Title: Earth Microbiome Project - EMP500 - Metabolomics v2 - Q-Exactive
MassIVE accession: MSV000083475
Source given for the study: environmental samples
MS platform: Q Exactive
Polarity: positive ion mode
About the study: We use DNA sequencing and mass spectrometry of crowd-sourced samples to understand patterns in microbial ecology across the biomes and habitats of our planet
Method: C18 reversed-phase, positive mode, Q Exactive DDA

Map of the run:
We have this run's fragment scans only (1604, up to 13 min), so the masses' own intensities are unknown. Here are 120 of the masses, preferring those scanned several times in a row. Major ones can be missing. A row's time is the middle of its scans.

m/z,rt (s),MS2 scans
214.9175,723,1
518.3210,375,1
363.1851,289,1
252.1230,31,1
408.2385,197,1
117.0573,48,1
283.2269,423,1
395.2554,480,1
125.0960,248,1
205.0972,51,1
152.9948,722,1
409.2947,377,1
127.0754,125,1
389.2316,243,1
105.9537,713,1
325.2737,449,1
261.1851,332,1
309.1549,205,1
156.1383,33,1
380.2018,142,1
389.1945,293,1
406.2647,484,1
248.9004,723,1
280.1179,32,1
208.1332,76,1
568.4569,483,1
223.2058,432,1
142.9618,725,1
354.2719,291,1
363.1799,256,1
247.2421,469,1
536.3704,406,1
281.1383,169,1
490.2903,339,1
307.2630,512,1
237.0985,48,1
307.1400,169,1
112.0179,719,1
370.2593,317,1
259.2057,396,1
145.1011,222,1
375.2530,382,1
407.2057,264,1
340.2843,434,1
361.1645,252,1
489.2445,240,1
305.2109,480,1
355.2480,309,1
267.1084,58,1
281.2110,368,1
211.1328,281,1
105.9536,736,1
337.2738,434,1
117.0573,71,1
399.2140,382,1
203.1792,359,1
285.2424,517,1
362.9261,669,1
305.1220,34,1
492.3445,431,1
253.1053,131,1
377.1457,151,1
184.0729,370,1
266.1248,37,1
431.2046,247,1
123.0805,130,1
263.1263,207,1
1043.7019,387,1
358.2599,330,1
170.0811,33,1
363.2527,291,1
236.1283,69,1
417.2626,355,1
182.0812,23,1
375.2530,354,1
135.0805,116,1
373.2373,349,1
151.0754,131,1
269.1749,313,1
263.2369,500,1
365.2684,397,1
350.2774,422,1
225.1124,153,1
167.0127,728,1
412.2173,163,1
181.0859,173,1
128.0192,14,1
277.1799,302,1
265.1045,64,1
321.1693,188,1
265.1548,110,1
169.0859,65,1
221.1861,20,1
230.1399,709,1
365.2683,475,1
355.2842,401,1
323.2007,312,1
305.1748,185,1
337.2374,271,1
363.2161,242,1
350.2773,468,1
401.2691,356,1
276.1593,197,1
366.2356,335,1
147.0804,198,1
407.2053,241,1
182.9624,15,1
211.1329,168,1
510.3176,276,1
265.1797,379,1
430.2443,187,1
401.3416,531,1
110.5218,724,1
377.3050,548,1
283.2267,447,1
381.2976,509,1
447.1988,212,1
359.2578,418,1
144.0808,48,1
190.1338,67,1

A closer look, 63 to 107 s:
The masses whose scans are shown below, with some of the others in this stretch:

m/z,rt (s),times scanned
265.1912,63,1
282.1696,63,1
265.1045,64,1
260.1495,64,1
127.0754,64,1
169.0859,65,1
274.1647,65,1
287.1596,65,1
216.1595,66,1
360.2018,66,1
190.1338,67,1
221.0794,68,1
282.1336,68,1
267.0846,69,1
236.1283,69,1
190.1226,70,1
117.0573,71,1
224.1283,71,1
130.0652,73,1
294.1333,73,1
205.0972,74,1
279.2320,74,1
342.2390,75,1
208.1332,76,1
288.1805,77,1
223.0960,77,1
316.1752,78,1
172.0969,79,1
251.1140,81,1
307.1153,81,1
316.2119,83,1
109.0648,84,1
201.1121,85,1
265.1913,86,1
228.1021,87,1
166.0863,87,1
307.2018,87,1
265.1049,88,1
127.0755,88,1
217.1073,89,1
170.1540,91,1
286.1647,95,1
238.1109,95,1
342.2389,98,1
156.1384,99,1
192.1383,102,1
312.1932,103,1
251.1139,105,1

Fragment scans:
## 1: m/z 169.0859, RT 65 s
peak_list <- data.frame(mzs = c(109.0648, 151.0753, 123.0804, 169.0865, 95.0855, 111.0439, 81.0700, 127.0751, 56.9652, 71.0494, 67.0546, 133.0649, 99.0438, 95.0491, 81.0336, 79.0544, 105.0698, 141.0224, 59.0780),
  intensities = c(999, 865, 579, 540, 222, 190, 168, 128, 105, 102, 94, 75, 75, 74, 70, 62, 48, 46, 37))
The ion is C9H13O3+. Confidence 1.00.
Possible structures for C9H12O3 [M+H]+ (probability):
- 18% 3-methyl-2-(3-oxobutyl)-2H-furan-5-one, CC(=O)CCC1OC(=O)C=C1C
- 4% Epoxyoxophorone, CC1(C)CC(=O)C2OC2(C)C1=O
- 3% 2-(3-oxobutyl)cyclopentane-1,3-dione, CC(=O)CCC1C(=O)CCC1=O
- 3% CC(=O)CCC1=C(C)COC1=O (in silico)
- 72% none of these
Peak formulas, by exact mass:
- 169.0865 C9H13O3+ (precursor)
- 151.0753 C9H11O2+ (loss of H2O)
- 133.0649 C9H9O+ (loss of 2 H2O)
- 127.0751 C7H11O2+ (loss of C2H2O)
- 123.0804 C8H11O+ (loss of CH2O2)
- 111.0439 C6H7O2+ (loss of C3H6O)
- 109.0648 C7H9O+ (loss of C2H4O2)
- 105.0698 C8H9+ (loss of CH2O2 + H2O)
- 99.0438 C5H7O2+ (loss of C4H6O)
- 95.0855 C7H11+ (loss of C2H2O3)
- 95.0491 C6H7O+ (loss of C3H6O2)
- 81.0700 C6H9+ (loss of C3H4O3)
- 81.0336 C5H5O+ (loss of C4H8O2)
- 79.0544 C6H7+ (loss of C3H6O3)
- 71.0494 C4H7O+ (loss of C5H6O2)
- 67.0546 C5H7+

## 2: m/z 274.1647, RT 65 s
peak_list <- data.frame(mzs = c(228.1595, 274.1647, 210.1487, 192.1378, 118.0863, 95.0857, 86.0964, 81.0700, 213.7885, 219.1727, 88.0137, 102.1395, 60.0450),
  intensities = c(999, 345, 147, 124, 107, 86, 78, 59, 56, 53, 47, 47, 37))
Ion C13H24NO5+, likely [M+H]+ of C13H23NO5; structure open. Confidence 0.94.
Peak formulas, by exact mass:
- 274.1647 C13H24NO5+ (precursor)
- 228.1595 C12H22NO3+ (loss of CH2O2)
- 210.1487 C12H20NO2+ (loss of CH2O2 + H2O)
- 192.1378 C12H18NO+
- 118.0863 C5H12NO2+
- 95.0857 C7H11+
- 86.0964 C5H12N+
- 81.0700 C6H9+

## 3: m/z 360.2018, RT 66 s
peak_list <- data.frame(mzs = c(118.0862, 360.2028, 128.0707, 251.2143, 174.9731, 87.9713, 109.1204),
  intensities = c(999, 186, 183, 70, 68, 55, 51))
Ranked ion formulas (unconfirmed): C17H30NO7+, score 0.45. Fragments with one fitting formula: 128.0707 C6H10NO2+, 118.0862 C5H12NO2+.

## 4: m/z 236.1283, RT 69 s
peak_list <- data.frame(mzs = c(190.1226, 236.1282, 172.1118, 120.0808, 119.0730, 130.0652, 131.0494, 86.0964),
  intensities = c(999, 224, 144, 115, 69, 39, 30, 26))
Ion C13H18NO3+, likely [M+H]+ of C13H17NO3; structure open. Confidence 0.98.
Possible structures for C13H17NO3 [M+H]+ (probability):
- 19% CC(=O)C(C)NC(Cc1ccccc1)C(=O)O (in silico)
- 81% none of these
Peak formulas, by exact mass:
- 236.1282 C13H18NO3+ (precursor)
- 190.1226 C12H16NO+ (loss of CH2O2)
- 172.1118 C12H14N+ (loss of CH2O2 + H2O)
- 120.0808 C8H10N+

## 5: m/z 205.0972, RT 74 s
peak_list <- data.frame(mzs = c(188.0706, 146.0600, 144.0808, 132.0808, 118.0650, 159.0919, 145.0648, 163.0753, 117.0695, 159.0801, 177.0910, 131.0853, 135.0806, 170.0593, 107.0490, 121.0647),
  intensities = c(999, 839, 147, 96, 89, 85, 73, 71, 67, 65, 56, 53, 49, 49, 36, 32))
Putatively Tryptophan (C11H12N2O2, [M+H]+): NC(Cc1c[nH]c2ccccc12)C(=O)O Ambiguous: O=C(O)CNCc1c[nH]c2ccccc12 fits too.
Peak formulas, by exact mass:
- 188.0706 C11H10NO2+ (loss of NH3)
- 170.0593 C11H8NO+ (loss of H2O + NH3)
- 159.0919 C10H11N2+ (loss of CH2O2)
- 146.0600 C9H8NO+ (loss of C2H5NO)
- 144.0808 C10H10N+ (loss of CH3NO2)
- 132.0808 C9H10N+ (loss of C2H3NO2)
- 118.0650 C8H8N+ (loss of C3H5NO2)

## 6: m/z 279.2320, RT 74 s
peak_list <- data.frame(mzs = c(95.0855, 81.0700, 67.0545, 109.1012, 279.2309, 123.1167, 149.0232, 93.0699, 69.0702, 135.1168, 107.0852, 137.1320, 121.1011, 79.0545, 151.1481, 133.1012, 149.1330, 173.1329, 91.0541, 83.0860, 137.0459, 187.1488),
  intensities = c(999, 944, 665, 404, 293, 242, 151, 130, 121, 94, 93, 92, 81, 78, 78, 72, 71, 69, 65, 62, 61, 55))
The ion is C18H31O2+. Confidence 1.00.
Peak formulas, by exact mass:
- 279.2309 C18H31O2+ (precursor)
- 151.1481 C11H19+
- 149.1330 C11H17+
- 137.1320 C10H17+
- 135.1168 C10H15+
- 123.1167 C9H15+
- 109.1012 C8H13+
- 107.0852 C8H11+
- 95.0855 C7H11+
- 93.0699 C7H9+
- 91.0541 C7H7+
- 83.0860 C6H11+
- 81.0700 C6H9+
- 79.0545 C6H7+
- 69.0702 C5H9+
- 67.0545 C5H7+

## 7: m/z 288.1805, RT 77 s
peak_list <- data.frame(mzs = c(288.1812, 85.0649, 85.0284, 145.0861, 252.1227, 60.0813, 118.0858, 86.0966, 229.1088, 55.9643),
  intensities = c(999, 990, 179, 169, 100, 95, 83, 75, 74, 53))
The ion is C14H26NO5+. Confidence 1.00.
Peak formulas, by exact mass:
- 288.1812 C14H26NO5+ (precursor)
- 118.0858 C5H12NO2+
- 86.0966 C5H12N+
- 85.0649 C5H9O+
- 85.0284 C4H5O2+
- 60.0813 C3H10N+

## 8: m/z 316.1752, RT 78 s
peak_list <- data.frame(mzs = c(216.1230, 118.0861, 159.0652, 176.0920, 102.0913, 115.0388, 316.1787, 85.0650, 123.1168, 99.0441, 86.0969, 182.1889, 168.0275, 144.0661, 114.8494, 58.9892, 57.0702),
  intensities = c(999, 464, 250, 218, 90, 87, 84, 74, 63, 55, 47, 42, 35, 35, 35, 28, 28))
Tentative composition C15H26NO6+. This ion alone may not settle the call. Confidence 0.65.
Peak formulas, by exact mass:
- 316.1787 C15H26NO6+ (precursor)
- 216.1230 C10H18NO4+
- 176.0920 C7H14NO4+
- 159.0652 C7H11O4+
- 123.1168 C9H15+
- 118.0861 C5H12NO2+
- 115.0388 C5H7O3+
- 102.0913 C5H12NO+
- 99.0441 C5H7O2+
- 86.0969 C5H12N+
- 85.0650 C5H9O+

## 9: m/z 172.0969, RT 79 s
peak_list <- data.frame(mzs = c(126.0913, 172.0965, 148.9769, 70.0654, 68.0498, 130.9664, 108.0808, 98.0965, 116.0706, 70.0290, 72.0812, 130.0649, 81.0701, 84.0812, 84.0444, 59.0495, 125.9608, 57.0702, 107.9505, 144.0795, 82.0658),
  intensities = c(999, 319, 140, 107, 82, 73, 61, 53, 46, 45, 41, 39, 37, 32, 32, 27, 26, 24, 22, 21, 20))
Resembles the [M+H]+ spectrum of 1-Methylpiperidine-2-carboxylic acid (CN1CCCCC1C(=O)O, m/z 144.1019); the precursor differs by +CO. Likely C8H13NO3, observed as [M+H]+. The formula is firmer than the structure.
Peak formulas, by exact mass:
- 172.0965 C8H14NO3+ (precursor)
- 126.0913 C7H12NO+ (loss of CH2O2)
- 98.0965 C6H12N+ (loss of C2H2O3)
- 84.0444 C4H6NO+ (loss of C4H8O2)
- 82.0658 C5H8N+ (loss of C3H6O3)
- 70.0654 C4H8N+
- 70.0290 C3H4NO+
- 68.0498 C4H6N+

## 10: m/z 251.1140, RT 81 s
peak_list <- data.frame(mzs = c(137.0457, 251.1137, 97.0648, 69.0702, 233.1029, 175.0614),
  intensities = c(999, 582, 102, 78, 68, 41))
Ion C11H15N4O3+, likely [M+H]+ of C11H14N4O3; structure open. Confidence 0.94.
Possible structures for C11H14N4O3 [M+H]+ (probability):
- 18% O=C(O)CCCCCn1cnc2c(=O)[nH]cnc21 (in silico)
- 6% Aristeromycin M, CC1CC(n2cnc3c(=O)[nH]cnc32)C(O)C1O
- 76% none of these
Peak formulas, by exact mass:
- 251.1137 C11H15N4O3+ (precursor)
- 233.1029 C11H13N4O2+ (loss of H2O)
- 175.0614 C8H7N4O+ (loss of C3H8O2)
- 137.0457 C5H5N4O+
- 97.0648 C6H9O+
- 69.0702 C5H9+

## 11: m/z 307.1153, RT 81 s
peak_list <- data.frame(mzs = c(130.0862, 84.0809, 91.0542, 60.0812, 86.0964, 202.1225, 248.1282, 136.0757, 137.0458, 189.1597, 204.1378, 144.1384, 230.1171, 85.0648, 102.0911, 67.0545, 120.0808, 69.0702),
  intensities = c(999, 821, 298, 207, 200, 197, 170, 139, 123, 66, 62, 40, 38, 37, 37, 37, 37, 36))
Ranked ion formulas (unconfirmed): C12H15N6O4+, score 0.09. Fragments with one fitting formula: 137.0458 C5H5N4O+, 136.0757 C8H10NO+, 130.0862 C6H12NO2+, 91.0542 C7H7+, 86.0964 C5H12N+, 84.0809 C5H10N+, 60.0812 C3H10N+. Possible markers: 91.0542 (benzyl or tropylium), 86.0964 (leucine or isoleucine immonium), 84.0809 (lysine or pipecolate immonium).

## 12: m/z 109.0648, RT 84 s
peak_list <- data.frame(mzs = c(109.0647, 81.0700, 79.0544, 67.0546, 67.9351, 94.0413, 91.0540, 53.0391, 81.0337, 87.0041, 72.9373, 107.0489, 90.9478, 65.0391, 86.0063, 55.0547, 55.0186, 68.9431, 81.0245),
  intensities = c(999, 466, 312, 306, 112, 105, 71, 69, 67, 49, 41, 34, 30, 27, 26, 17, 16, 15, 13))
Ion C7H9O+, likely [M+H]+ of C7H8O; structure open. Confidence 0.87.
Peak formulas, by exact mass:
- 109.0647 C7H9O+ (precursor)
- 94.0413 C6H6O+•
- 91.0540 C7H7+ (loss of H2O)
- 81.0700 C6H9+ (loss of CO)
- 81.0337 C5H5O+ (loss of C2H4)
- 79.0544 C6H7+ (loss of CH2O)
- 67.0546 C5H7+ (loss of C2H2O)
- 65.0391 C5H5+ (loss of C2H4O)
- 53.0391 C4H5+ (loss of C3H4O)

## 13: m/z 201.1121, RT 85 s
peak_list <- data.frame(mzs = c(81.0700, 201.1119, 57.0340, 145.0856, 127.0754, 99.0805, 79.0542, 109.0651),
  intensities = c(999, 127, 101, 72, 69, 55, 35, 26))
The ion is C10H17O4+. Confidence 1.00.
Peak formulas, by exact mass:
- 201.1119 C10H17O4+ (precursor)
- 127.0754 C7H11O2+ (loss of C3H6O2)
- 99.0805 C6H11O+
- 81.0700 C6H9+
- 57.0340 C3H5O+

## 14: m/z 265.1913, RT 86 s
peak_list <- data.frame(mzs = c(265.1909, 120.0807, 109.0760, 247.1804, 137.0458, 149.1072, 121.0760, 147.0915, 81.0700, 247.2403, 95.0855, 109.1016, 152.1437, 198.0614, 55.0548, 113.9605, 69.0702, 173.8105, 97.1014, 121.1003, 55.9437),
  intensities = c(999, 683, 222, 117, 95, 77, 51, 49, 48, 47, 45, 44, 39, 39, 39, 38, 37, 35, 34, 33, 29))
The ion is C15H25N2O2+. Confidence 0.93.
Peak formulas, by exact mass:
- 265.1909 C15H25N2O2+ (precursor)
- 247.1804 C15H23N2O+ (loss of H2O)
- 152.1437 C10H18N+
- 149.1072 C9H13N2+
- 147.0915 C9H11N2+
- 121.0760 C7H9N2+
- 120.0807 C8H10N+
- 109.1016 C8H13+
- 109.0760 C6H9N2+
- 97.1014 C7H13+
- 95.0855 C7H11+
- 81.0700 C6H9+
- 69.0702 C5H9+
- 55.0548 C4H7+

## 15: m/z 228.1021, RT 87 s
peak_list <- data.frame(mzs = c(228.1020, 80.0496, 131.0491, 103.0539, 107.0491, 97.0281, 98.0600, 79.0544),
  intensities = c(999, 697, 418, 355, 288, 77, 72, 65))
The ion is C14H14NO2+. Confidence 1.00.
Peak formulas, by exact mass:
- 228.1020 C14H14NO2+ (precursor)
- 131.0491 C9H7O+ (loss of C5H7NO)
- 107.0491 C7H7O+
- 103.0539 C8H7+
- 98.0600 C5H8NO+
- 97.0281 C5H5O2+
- 80.0496 C5H6N+
- 79.0544 C6H7+

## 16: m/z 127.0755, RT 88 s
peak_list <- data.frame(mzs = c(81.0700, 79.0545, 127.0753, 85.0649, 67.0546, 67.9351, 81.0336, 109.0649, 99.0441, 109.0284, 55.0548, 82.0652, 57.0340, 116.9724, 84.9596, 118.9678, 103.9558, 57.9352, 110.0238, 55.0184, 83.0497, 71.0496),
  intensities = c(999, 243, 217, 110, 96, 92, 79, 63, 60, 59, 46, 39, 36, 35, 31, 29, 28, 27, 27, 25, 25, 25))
The ion is C7H11O2+. Confidence 1.00.
Peak formulas, by exact mass:
- 127.0753 C7H11O2+ (precursor)
- 109.0649 C7H9O+ (loss of H2O)
- 99.0441 C5H7O2+ (loss of C2H4)
- 85.0649 C5H9O+ (loss of C2H2O)
- 81.0700 C6H9+ (loss of CH2O2)
- 81.0336 C5H5O+ (loss of C2H6O)
- 79.0545 C6H7+ (loss of CH4O2)
- 67.0546 C5H7+ (loss of C2H4O2)
- 55.0548 C4H7+ (loss of C3H4O2)

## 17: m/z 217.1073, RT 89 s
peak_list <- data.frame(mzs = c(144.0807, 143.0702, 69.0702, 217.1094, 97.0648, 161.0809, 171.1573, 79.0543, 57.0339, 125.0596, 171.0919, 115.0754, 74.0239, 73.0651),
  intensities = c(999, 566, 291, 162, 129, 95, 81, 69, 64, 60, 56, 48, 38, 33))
Tentative composition C10H17O5+. This ion alone may not settle the call.

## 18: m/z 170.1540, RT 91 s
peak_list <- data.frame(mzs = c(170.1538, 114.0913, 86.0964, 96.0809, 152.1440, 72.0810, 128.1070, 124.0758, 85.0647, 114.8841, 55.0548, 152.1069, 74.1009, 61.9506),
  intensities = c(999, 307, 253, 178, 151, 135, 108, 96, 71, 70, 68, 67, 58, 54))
Ion C10H20NO+, likely [M+H]+ of C10H19NO; structure open. Confidence 0.71.
Peak formulas, by exact mass:
- 170.1538 C10H20NO+ (precursor)
- 152.1440 C10H18N+ (loss of H2O)
- 128.1070 C7H14NO+ (loss of C3H6)
- 114.0913 C6H12NO+ (loss of C4H8)
- 96.0809 C6H10N+ (loss of C4H10O)
- 86.0964 C5H12N+ (loss of C5H8O)
- 85.0647 C5H9O+ (loss of C5H11N)
- 72.0810 C4H10N+ (loss of C6H10O)
- 55.0548 C4H7+

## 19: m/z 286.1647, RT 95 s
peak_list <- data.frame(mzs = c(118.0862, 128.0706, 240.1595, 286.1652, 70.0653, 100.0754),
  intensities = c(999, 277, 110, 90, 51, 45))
Ion C14H24NO5+, likely [M+H]+ of C14H23NO5; structure open. Confidence 0.81.
Peak formulas, by exact mass:
- 286.1652 C14H24NO5+ (precursor)
- 240.1595 C13H22NO3+ (loss of CH2O2)
- 128.0706 C6H10NO2+
- 118.0862 C5H12NO2+
- 100.0754 C5H10NO+
- 70.0653 C4H8N+

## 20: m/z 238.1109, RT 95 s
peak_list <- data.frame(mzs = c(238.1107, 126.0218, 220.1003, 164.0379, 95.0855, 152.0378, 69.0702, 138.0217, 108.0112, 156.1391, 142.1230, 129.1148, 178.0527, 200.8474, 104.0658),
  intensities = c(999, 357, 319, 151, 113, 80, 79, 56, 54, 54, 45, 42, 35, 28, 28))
Ion C9H20NO4S+, likely [M+H]+ of C9H19NO4S; structure open. Confidence 0.96. Likely class: Organic sulfonic acids and derivatives.
Peak formulas, by exact mass:
- 238.1107 C9H20NO4S+ (precursor)
- 220.1003 C9H18NO3S+ (loss of H2O)
- 178.0527 C6H12NO3S+ (loss of C3H8O)
- 164.0379 C5H10NO3S+ (loss of C4H10O)
- 156.1391 C9H18NO+ (loss of H2O3S)
- 152.0378 C4H10NO3S+ (loss of C5H10O)
- 142.1230 C8H16NO+ (loss of CH4O3S)
- 138.0217 C3H8NO3S+
- 126.0218 C2H8NO3S+
- 108.0112 C2H6NO2S+
- 95.0855 C7H11+
- 69.0702 C5H9+

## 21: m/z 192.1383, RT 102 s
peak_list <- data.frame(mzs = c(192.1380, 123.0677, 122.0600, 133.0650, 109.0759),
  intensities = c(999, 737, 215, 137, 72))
Ion C12H18NO+, likely [M+H]+ of C12H17NO; structure open. Confidence 0.90.
Possible structures (probability):
- 6% 4-methoxy-N-pent-4-enylaniline, C=CCCCNc1ccc(OC)cc1 as [M+H]+
- 3% 6-cyclohexyl-4-methyl-1H-pyridin-2-one, Cc1cc(C2CCCCC2)[nH]c(=O)c1 as [M+H]+
- 3% 4-(1-methylpiperidin-1-ium-1-yl)phenol, C[N+]1(c2ccc(O)cc2)CCCCC1 as [M]+
- 88% none of these
Peak formulas, by exact mass:
- 192.1380 C12H18NO+ (precursor)
- 133.0650 C9H9O+ (loss of C3H9N)
- 123.0677 C7H9NO+•
- 122.0600 C7H8NO+ (loss of C5H10)

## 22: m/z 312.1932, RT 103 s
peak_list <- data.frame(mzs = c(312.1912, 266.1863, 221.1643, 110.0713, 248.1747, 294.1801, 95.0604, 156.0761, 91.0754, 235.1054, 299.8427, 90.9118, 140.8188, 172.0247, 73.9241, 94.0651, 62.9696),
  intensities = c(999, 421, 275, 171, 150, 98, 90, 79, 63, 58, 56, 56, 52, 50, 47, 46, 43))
Ion C15H26N3O4+, likely [M+H]+ of C15H25N3O4; structure open. Confidence 0.92.
Possible structures for C15H25N3O4 [M+H]+ (probability):
- 21% CCCCCC1OC(O)CC1n1cnc(CC(N)C(=O)O)c1
- 4% 3-hydroxynonanoyl histidine, CCCCCCC(O)CC(=O)NC(Cc1cnc[nH]1)C(=O)O (in silico)
- 75% none of these
Peak formulas, by exact mass:
- 312.1912 C15H26N3O4+ (precursor)
- 266.1863 C14H24N3O2+ (loss of CH2O2)
- 248.1747 C14H22N3O+ (loss of CH2O2 + H2O)
- 221.1643 C13H21N2O+ (loss of C2H5NO3)
- 156.0761 C6H10N3O2+
- 110.0713 C5H8N3+
- 95.0604 C5H7N2+
- 94.0651 C6H8N+
- 91.0754 C4H11O2+

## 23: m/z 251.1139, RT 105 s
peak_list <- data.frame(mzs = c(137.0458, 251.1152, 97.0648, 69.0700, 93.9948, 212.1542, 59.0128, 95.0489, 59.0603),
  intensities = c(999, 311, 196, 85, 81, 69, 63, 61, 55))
Ion C11H15N4O3+, likely [M+H]+ of C11H14N4O3; structure open. Confidence 0.92.
Possible structures for C11H14N4O3 [M+H]+ (probability):
- 18% O=C(O)CCCCCn1cnc2c(=O)[nH]cnc21 (in silico)
- 6% Aristeromycin M, CC1CC(n2cnc3c(=O)[nH]cnc32)C(O)C1O
- 76% none of these
Peak formulas, by exact mass:
- 251.1152 C11H15N4O3+ (precursor)
- 137.0458 C5H5N4O+
- 97.0648 C6H9O+
- 95.0489 C6H7O+
- 69.0700 C5H9+
- 59.0603 C2H7N2+
- 59.0128 C2H3O2+

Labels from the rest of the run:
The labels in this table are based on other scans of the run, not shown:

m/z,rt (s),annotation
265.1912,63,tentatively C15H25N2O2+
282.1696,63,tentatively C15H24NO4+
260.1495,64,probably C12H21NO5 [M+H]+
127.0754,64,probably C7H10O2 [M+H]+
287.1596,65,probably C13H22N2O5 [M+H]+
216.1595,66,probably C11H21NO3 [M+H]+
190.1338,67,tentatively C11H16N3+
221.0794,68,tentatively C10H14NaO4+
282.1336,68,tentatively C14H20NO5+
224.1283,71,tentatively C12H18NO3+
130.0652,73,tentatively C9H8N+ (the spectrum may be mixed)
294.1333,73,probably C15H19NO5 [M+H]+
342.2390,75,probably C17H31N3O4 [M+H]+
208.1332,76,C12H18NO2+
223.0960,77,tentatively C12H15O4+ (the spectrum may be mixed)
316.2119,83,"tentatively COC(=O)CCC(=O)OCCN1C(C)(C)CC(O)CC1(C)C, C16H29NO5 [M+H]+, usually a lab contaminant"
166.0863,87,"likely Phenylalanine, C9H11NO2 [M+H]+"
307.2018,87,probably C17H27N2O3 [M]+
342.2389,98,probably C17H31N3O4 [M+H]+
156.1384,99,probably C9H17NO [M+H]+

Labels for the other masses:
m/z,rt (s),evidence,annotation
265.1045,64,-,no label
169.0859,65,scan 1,C9H13O3+
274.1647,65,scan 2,probably C13H23NO5 [M+H]+
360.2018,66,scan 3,no label
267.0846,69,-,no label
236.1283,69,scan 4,probably C13H17NO3 [M+H]+
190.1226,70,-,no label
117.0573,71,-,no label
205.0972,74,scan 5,"putatively Tryptophan or an isomer, C11H12N2O2 [M+H]+"
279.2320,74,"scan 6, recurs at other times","C18H31O2+ (perhaps background, or a peak's tail)"
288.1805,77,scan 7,C14H26NO5+
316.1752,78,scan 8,tentatively C15H26NO6+
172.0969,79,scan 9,probably C8H13NO3 [M+H]+
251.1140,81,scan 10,probably C11H14N4O3 [M+H]+
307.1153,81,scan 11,no label
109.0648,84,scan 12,probably C7H8O [M+H]+
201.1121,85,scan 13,C10H17O4+
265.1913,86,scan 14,C15H25N2O2+
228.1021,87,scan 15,C14H14NO2+
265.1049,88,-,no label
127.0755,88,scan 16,C7H11O2+
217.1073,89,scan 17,tentatively C10H17O5+
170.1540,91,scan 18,probably C10H19NO [M+H]+
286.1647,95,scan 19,probably C14H23NO5 [M+H]+
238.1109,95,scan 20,probably C9H19NO4S [M+H]+
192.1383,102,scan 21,probably C12H17NO [M+H]+
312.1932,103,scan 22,probably C15H25N3O4 [M+H]+
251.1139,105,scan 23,probably C11H14N4O3 [M+H]+